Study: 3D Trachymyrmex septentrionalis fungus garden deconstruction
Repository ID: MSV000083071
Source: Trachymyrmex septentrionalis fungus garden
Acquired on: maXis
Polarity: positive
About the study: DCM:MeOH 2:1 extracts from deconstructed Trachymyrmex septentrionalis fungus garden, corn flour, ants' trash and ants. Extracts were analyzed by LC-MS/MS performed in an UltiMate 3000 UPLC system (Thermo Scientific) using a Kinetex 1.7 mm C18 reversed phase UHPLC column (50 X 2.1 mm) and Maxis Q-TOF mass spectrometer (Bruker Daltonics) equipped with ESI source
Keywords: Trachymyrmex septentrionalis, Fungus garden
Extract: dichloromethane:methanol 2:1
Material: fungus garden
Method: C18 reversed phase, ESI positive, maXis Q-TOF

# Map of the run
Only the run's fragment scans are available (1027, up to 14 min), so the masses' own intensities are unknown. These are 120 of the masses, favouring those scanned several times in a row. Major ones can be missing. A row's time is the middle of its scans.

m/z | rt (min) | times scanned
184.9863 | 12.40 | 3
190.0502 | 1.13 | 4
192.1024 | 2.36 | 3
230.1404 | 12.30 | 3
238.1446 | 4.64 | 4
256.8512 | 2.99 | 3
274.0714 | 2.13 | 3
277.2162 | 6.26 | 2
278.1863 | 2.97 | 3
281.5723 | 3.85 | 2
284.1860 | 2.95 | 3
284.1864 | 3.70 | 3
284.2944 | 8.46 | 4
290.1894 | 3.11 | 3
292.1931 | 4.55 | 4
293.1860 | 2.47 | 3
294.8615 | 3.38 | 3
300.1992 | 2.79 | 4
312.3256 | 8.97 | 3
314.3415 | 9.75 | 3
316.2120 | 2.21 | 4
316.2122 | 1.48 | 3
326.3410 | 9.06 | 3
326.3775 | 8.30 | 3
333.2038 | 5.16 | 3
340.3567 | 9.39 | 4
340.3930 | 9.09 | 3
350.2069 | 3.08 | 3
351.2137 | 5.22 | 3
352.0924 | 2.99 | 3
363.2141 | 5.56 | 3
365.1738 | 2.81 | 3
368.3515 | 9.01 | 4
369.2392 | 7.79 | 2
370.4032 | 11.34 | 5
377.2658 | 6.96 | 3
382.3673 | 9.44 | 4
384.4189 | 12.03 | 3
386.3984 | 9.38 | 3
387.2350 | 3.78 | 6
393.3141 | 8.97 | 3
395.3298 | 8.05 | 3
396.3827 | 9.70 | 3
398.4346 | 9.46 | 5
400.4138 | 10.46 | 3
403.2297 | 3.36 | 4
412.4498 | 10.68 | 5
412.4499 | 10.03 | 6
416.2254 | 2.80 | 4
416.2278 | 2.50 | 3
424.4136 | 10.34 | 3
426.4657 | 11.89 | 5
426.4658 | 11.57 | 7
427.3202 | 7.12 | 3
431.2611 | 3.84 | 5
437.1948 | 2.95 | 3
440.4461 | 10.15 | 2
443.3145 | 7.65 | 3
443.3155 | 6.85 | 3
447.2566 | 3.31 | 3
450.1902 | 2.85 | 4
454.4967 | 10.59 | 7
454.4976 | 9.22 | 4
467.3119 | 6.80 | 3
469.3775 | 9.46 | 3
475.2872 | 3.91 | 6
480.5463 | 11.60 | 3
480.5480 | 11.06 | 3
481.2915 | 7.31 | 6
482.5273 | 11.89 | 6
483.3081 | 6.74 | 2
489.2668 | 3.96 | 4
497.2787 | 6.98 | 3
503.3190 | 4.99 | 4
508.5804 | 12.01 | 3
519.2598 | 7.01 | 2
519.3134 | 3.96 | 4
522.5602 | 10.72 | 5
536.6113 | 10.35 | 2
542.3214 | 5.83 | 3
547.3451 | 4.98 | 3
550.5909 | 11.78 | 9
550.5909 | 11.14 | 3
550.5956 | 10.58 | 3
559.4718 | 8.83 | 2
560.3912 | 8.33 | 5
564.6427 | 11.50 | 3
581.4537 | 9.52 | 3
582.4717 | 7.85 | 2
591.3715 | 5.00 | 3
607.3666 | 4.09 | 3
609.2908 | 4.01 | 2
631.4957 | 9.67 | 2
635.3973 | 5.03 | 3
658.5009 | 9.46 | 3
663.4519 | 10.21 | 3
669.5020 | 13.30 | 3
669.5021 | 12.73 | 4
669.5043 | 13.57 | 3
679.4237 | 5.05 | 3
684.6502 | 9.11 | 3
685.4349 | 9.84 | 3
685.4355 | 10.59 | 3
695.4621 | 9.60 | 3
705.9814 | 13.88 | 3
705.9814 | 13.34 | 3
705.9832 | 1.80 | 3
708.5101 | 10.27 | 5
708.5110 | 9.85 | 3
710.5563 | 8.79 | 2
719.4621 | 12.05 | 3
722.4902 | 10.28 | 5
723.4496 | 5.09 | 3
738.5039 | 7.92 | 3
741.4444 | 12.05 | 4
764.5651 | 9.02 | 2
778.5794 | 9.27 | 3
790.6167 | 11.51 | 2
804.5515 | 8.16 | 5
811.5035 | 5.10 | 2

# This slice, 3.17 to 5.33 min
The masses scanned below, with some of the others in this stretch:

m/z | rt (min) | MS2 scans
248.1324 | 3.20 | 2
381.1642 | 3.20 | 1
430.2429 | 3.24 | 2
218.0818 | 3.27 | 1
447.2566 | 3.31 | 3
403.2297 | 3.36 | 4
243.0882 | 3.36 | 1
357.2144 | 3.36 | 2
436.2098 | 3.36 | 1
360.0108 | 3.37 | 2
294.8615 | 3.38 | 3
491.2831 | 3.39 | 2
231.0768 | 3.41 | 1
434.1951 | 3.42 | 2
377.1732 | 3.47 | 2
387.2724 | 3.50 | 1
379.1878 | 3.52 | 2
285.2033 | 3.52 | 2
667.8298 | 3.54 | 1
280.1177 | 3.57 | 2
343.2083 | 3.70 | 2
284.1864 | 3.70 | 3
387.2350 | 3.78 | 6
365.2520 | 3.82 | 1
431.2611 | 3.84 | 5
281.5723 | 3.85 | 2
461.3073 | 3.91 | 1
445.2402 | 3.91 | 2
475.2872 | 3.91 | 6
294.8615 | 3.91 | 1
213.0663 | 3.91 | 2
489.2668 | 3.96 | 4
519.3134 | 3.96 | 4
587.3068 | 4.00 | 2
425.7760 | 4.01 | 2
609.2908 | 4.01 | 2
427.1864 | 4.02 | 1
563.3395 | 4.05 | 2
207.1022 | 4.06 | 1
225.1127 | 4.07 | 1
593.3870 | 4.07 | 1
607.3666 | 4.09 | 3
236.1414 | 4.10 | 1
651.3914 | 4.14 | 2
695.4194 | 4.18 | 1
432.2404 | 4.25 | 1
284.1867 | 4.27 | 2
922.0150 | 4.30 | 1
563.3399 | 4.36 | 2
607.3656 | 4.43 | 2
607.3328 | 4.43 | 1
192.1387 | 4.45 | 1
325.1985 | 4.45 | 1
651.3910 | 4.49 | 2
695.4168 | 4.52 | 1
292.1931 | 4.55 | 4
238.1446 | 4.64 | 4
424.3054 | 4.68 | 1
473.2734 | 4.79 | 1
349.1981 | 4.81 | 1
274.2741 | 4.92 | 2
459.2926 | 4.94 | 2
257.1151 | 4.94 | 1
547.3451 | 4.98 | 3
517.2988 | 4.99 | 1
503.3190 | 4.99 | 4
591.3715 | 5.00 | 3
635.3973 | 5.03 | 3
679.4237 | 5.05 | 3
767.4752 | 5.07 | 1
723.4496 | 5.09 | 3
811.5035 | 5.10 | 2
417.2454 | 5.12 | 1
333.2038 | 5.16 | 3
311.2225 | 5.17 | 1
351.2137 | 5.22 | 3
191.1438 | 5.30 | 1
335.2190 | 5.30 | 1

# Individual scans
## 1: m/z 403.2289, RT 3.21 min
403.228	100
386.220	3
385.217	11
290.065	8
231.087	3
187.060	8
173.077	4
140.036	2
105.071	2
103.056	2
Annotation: By mass alone: 105.071 C8H9+. No formula scored well. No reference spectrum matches.

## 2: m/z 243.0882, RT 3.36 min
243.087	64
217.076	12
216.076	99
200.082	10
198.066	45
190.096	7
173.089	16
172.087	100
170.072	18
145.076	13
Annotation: Level 2: lumichrome | C12H10N4O2 | [M+H]+ | Cc1cc2nc3[nH]c(=O)[nH]c(=O)c3nc2cc1C.
Peak assignments:
  145.076: C9H9N2+
  170.072: C10H8N3+
  172.087: C10H10N3+
  198.066: C11H8N3O+
  200.082: C11H10N3O+
  243.087: C12H11N4O2+ (precursor)

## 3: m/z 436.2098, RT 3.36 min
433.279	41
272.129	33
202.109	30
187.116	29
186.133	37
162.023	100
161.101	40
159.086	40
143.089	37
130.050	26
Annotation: Ion C18H34N3O7S+, likely [M+H]+ of C18H33N3O7S; structure open.
Peak assignments:
  130.050: C5H8NO3+
  143.089: C8H15S+
  161.101: C8H17OS+
  162.023: C5H8NO3S+
  186.133: C10H20NS+
  187.116: C10H19OS+
  202.109: C9H16NO4+

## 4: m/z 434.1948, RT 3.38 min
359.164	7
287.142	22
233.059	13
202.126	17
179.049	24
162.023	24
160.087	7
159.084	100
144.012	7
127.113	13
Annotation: Ion C18H32N3O7S+, likely [M+H]+ of C18H31N3O7S; structure open. Likely class: Carboxylic acids and derivatives.
Peak assignments:
  127.113: C8H15O+
  144.012: C5H6NO2S+
  159.084: C8H15OS+
  162.023: C5H8NO3S+
  202.126: C10H20NOS+
  233.059: C8H13N2O4S+
  359.164: C16H27N2O5S+
Ranked candidates for C18H31N3O7S [M+H]+:
  0.21 CCCCCC(=O)CCSCC(NC(=O)CCC(N)C(=O)O)C(=O)NCC(=O)O (in silico)
  0.79 not listed

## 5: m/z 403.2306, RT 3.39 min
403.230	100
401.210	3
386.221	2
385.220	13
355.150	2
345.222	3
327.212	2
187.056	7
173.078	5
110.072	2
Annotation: Formula only (level 4): C22H28F2N4O, [M+H]+.
Peak assignments:
  345.222: C20H28FN3O+•
  385.220: C22H27F2N4+
  403.230: C22H29F2N4O+ (precursor)

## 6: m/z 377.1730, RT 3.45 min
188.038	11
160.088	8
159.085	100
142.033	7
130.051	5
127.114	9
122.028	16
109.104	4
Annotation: Ion C16H29N2O6S+, likely [M+H]+ of C16H28N2O6S; structure open.
Peak assignments:
  122.028: C3H8NO2S+
  130.051: C5H8NO3+
  142.033: C6H8NOS+
  159.085: C8H15OS+
  188.038: C7H10NO3S+
Ranked candidates for C16H28N2O6S [M+H]+:
  0.19 CCCCCC(=O)CCSCC(NC(=O)CCC(N)C(=O)O)C(=O)O (in silico)
  0.81 not listed

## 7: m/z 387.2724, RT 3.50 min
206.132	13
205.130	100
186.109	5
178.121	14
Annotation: Tentative composition C20H36N4NaO2+.
Peak assignments:
  178.121: C9H17NNaO+
  205.130: C10H18N2NaO+

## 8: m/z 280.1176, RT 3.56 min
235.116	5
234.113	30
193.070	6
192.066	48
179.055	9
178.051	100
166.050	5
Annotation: Ion C14H18NO5+, likely [M+H]+ of C14H17NO5; structure open.
Peak assignments:
  166.050: C8H8NO3+
  178.051: C9H8NO3+
  192.066: C10H10NO3+
  234.113: C13H16NO3+
Ranked candidates for C14H17NO5 [M+H]+:
  0.22 CC(C)CC(C(=O)O)N1Cc2c(O)cc(O)cc2C1=O (in silico)
  0.78 not listed

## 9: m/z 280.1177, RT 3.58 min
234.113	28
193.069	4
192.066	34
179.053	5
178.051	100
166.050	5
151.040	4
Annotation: Ion C14H18NO5+, likely [M+H]+ of C14H17NO5; structure open.
Peak assignments:
  151.040: C8H7O3+
  166.050: C8H8NO3+
  178.051: C9H8NO3+
  192.066: C10H10NO3+
  234.113: C13H16NO3+
Ranked candidates for C14H17NO5 [M+H]+:
  0.22 CC(C)CC(C(=O)O)N1Cc2c(O)cc(O)cc2C1=O (in silico)
  0.78 not listed

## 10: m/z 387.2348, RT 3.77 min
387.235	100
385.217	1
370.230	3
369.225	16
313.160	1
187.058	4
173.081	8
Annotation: Ion C18H36NaO7+, likely [M+Na]+ of C18H36O7; structure open.
Peak assignments:
  173.081: C8H13O4+
  187.058: C6H12NaO5+
  369.225: C18H34NaO6+
  387.235: C18H36NaO7+ (precursor)

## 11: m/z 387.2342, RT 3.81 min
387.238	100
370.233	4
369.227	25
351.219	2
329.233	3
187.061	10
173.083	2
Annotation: Ion C18H36NaO7+, likely [M+Na]+ of C18H36O7; structure open.
Peak assignments:
  173.083: C8H13O4+
  187.061: C8H11O5+
  369.227: C18H34NaO6+
  387.238: C18H36NaO7+ (precursor)

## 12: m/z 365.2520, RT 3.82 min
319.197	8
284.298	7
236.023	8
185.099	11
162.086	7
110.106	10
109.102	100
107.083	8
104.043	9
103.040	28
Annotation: Comes out with scan 10, and the two masses fit one molecule, C18H36O7, as [M+Na]+ there and [M+H]+ here. So this ion is probably C18H37O7+.
Peak assignments:
  103.040: C4H7O3+
  109.102: C8H13+

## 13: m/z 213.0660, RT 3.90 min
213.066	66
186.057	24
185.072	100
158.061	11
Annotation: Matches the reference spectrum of 2-Amino-3H-phenoxazin-3-one. Formula C12H8N2O2, ion [M+H]+, structure Nc1cc2nc3ccccc3oc-2cc1=O.
Peak assignments:
  158.061: C10H8NO+
  185.072: C11H9N2O+
  186.057: C11H8NO2+
  213.066: C12H9N2O2+ (precursor)

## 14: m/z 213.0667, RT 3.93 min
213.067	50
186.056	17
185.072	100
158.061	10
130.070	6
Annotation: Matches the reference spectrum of 2-Amino-3H-phenoxazin-3-one. Formula C12H8N2O2, ion [M+H]+, structure Nc1cc2nc3ccccc3oc-2cc1=O.
Peak assignments:
  158.061: C10H8NO+
  185.072: C11H9N2O+
  186.056: C11H8NO2+
  213.067: C12H9N2O2+ (precursor)

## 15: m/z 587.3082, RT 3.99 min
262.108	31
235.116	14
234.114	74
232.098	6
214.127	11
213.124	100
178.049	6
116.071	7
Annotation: The ion is C30H43N4O8+. This ion alone may not settle the call.
Peak assignments:
  116.071: C5H10NO2+
  213.124: C10H17N2O3+
  232.098: C13H14NO3+
  234.114: C13H16NO3+
  262.108: C14H16NO4+

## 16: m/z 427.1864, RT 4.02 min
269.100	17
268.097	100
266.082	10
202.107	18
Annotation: Tentative composition C23H27N2O6+.
Peak assignments:
  202.107: C9H16NO4+
  266.082: C16H12NO3+
  268.097: C16H14NO3+

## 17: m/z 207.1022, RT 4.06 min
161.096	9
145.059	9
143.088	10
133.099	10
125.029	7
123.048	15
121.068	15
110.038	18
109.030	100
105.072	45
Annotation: The ion is C12H15O3+. This scan alone may not settle the call. Some main peaks are unassigned, so the spectrum may be mixed.

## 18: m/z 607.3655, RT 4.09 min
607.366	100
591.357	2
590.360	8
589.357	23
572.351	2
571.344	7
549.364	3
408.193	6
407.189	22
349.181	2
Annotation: Losses from the precursor: H2O to 589.357, 2 H2O to 571.344. No formula scored well. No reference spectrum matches.

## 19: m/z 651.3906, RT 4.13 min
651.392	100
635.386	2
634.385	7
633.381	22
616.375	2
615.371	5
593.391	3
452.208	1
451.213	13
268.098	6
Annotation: Losses from the precursor: H2O to 633.381, 2 H2O to 615.371. No formula scored well. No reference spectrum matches.

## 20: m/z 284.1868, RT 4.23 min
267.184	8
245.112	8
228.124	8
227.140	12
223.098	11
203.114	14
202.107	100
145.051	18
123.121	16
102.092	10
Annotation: Tentative composition C15H26NO4+. This scan alone may not settle the call.
Peak assignments:
  102.092: C5H12NO+
  145.051: C6H9O4+
  202.107: C9H16NO4+
  228.124: C11H18NO4+

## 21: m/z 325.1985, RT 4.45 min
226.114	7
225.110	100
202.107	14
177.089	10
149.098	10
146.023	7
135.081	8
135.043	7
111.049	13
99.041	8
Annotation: No formula scored well. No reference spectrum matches.

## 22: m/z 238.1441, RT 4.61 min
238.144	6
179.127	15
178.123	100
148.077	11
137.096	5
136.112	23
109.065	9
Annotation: Ion C13H20NO3+, likely [M+H]+ of C13H19NO3; structure open.
Peak assignments:
  109.065: C7H9O+
  136.112: C9H14N+
  137.096: C9H13O+
  148.077: C9H10NO+
  178.123: C11H16NO+
  238.144: C13H20NO3+ (precursor)

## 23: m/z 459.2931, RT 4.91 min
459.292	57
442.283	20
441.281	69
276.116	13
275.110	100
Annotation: Ion C22H44NaO8+, likely [M+Na]+ of C22H44O8; structure open.
Peak assignments:
  275.110: C10H20NaO7+
  441.281: C22H42NaO7+
  459.292: C22H44NaO8+ (precursor)

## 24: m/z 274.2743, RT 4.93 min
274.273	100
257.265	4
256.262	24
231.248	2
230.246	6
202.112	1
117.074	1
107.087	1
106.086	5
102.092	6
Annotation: Ion C16H36NO2+, likely [M+H]+ of C16H35NO2; structure open.

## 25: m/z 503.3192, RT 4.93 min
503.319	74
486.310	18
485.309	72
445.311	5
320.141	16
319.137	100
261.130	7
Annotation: Ion C24H48NaO9+, likely [M+Na]+ of C24H48O9; structure open.
Peak assignments:
  319.137: C12H24NaO8+
  485.309: C24H46NaO8+
  503.319: C24H48NaO9+ (precursor)

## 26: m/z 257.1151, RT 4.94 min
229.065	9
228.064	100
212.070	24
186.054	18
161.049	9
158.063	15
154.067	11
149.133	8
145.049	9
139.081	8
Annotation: The ion is C14H18NaO3+. This ion alone may not settle the call. Some main peaks are unassigned, so the spectrum may be mixed.

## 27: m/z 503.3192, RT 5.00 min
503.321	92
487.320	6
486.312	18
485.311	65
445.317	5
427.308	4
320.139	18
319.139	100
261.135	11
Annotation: Ion C24H48NaO9+, likely [M+Na]+ of C24H48O9; structure open.
Peak assignments:
  261.135: C12H21O6+
  319.139: C12H24NaO8+
  427.308: C24H43O6+
  485.311: C24H46NaO8+
  503.321: C24H48NaO9+ (precursor)

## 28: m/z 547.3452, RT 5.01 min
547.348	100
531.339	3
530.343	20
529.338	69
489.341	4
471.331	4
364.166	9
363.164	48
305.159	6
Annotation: Losses from the precursor: H2O to 529.338. Tentative formulas, best first: C26H52NaO10+ 0.37; C32H51O5S+ 0.30. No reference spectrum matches.

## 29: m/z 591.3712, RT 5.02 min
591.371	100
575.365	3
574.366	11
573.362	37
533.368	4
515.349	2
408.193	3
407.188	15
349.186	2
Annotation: Losses from the precursor: H2O to 573.362. Tentative formulas, best first: C37H51O6+ 0.49. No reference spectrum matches.

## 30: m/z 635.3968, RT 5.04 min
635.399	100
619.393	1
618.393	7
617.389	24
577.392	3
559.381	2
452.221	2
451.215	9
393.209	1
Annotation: Losses from the precursor: H2O to 617.389. Tentative formulas, best first: C39H55O7+ 0.63. The first would be C39H54O7 as [M+H]+. Under C39H55O7+: assigned product ions: 617.389 C39H53O6+, 577.392 C37H53O5+, 559.381 C37H51O4+, 451.215 C27H31O6+, 393.209 C25H29O4+. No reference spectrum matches.

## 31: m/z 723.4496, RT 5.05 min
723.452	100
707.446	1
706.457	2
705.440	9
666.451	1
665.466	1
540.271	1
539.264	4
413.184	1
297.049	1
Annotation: Losses from the precursor: H2O to 705.440. Tentative formulas, best first: C43H63O9+ 0.40. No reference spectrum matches.

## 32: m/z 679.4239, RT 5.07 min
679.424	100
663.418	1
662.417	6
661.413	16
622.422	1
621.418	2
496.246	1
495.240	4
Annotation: Losses from the precursor: H2O to 661.413. Tentative formulas, best first: C41H59O8+ 0.35. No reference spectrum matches.

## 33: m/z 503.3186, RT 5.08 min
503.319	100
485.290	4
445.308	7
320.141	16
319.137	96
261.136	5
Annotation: Ion C24H48NaO9+, likely [M+Na]+ of C24H48O9; structure open. This scan alone may not settle the call.
Peak assignments:
  319.137: C12H24NaO8+
  503.319: C24H48NaO9+ (precursor)

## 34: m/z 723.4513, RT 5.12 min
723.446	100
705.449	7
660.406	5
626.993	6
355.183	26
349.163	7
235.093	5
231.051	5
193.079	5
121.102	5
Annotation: By mass alone: 121.102 C9H13+. No formula scored well. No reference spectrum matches.

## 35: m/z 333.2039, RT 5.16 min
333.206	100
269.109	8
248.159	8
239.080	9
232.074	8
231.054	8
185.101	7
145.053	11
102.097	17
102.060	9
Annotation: The ion is C18H30NaO4+. This ion alone may not settle the call.

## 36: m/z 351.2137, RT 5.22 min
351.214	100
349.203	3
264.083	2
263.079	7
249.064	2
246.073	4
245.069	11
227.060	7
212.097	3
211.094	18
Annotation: A weak lead: FA 18:2;O3, C18H32O5, [M+Na]+.

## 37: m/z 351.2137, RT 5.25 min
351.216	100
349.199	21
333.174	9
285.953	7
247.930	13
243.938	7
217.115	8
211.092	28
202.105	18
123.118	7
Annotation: The ion is C18H32NaO5+. This scan alone may not settle the call.

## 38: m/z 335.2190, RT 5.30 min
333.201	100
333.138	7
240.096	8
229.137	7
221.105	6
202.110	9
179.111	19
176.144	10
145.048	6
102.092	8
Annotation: Tentative composition C18H32NaO4+. This scan alone may not settle the call.

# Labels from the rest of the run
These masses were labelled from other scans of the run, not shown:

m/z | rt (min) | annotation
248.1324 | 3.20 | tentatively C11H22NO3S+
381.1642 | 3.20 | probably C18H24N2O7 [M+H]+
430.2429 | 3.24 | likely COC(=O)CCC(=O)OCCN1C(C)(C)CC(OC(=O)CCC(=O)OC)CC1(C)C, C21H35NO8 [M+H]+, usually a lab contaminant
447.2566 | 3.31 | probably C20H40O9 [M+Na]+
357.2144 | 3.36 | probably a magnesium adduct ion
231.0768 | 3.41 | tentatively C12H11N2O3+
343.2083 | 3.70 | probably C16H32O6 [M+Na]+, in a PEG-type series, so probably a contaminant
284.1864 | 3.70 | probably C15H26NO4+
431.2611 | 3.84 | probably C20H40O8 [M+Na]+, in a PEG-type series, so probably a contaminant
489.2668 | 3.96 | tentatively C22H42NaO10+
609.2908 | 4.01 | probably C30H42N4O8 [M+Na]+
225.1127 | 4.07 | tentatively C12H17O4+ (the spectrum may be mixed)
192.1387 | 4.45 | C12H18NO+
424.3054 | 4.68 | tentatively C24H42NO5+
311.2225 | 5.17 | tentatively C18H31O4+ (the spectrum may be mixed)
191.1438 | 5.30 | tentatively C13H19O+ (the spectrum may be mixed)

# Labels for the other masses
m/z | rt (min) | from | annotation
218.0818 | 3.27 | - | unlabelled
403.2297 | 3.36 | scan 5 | probably C22H28F2N4O [M+H]+
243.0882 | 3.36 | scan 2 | putatively lumichrome, C12H10N4O2 [M+H]+
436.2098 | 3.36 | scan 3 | probably C18H33N3O7S [M+H]+
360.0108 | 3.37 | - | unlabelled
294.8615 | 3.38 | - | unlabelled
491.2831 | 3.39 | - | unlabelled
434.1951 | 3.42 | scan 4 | probably C18H31N3O7S [M+H]+
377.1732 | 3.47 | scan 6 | probably C16H28N2O6S [M+H]+
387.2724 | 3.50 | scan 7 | tentatively C20H36N4NaO2+
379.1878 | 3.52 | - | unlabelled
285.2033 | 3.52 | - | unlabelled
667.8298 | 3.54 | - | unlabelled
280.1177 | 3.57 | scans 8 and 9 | probably C14H17NO5 [M+H]+
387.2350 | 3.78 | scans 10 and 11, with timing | probably [M+Na]+ of the molecule that gives 365.2520 (C18H36O7)
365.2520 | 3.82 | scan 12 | probably C18H36O7 [M+H]+
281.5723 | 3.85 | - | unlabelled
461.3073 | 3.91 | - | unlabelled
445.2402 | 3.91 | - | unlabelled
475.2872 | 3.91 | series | probably an ethoxylated polymer, in a series 44.026 Da apart in neutral mass
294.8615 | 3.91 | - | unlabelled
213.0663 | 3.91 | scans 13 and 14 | putatively 2-Amino-3H-phenoxazin-3-one, C12H8N2O2 [M+H]+
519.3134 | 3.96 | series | probably an ethoxylated polymer, in a series 44.026 Da apart in neutral mass
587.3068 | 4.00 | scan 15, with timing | probably [M+H]+ of the molecule that gives 609.2908 (C30H42N4O8)
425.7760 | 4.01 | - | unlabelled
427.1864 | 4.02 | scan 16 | tentatively C23H27N2O6+
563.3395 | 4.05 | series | probably an ethoxylated polymer, in a series 44.026 Da apart in neutral mass
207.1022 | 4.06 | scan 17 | probably C12H15O3+ (the spectrum may be mixed)
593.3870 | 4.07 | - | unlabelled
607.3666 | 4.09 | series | probably an ethoxylated polymer, in a series 44.026 Da apart in neutral mass
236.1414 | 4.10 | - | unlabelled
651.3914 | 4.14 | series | probably an ethoxylated polymer, in a series 44.026 Da apart in neutral mass
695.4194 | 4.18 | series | probably an ethoxylated polymer, in a series 44.026 Da apart in neutral mass
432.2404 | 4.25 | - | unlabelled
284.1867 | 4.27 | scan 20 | tentatively C15H26NO4+
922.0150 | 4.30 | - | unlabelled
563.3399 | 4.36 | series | probably an ethoxylated polymer, in a series 44.026 Da apart in neutral mass
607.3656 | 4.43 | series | probably an ethoxylated polymer, in a series 44.026 Da apart in neutral mass
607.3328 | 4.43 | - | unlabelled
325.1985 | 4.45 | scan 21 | unlabelled
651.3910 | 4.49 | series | probably an ethoxylated polymer, in a series 44.026 Da apart in neutral mass
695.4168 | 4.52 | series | probably an ethoxylated polymer, in a series 44.026 Da apart in neutral mass
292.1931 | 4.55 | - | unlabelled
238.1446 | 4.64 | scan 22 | probably C13H19NO3 [M+H]+
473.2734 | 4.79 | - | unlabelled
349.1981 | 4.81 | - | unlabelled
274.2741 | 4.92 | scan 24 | probably C16H35NO2 [M+H]+
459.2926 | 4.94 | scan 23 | probably C22H44O8 [M+Na]+, in a PEG-type series, so probably a contaminant
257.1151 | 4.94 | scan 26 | probably C14H18NaO3+ (the spectrum may be mixed)
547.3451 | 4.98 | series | probably an ethoxylated polymer, in a series 44.026 Da apart in neutral mass
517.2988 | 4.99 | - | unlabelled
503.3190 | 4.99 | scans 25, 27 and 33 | probably C24H48O9 [M+Na]+, in a PEG-type series, so probably a contaminant
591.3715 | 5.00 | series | probably an ethoxylated polymer, in a series 44.026 Da apart in neutral mass
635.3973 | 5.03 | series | probably an ethoxylated polymer, in a series 44.026 Da apart in neutral mass
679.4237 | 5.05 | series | probably an ethoxylated polymer, in a series 44.026 Da apart in neutral mass
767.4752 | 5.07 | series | probably an ethoxylated polymer, in a series 44.026 Da apart in neutral mass
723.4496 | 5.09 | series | probably an ethoxylated polymer, in a series 44.026 Da apart in neutral mass
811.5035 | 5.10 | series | probably an ethoxylated polymer, in a series 44.026 Da apart in neutral mass
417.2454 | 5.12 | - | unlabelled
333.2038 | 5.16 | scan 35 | probably C18H30NaO4+
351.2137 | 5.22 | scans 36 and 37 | tentatively FA 18:2;O3, C18H32O5 [M+Na]+
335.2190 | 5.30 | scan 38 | tentatively C18H32NaO4+

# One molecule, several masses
- At 3.82 min, 2 masses probably come from one molecule, C18H36O7: 365.2520 [M+H]+ and 387.2350 [M+Na]+.
- At 4.01 min, 2 masses probably come from one molecule, C30H42N4O8: 609.2908 [M+Na]+ and 587.3068 [M+H]+.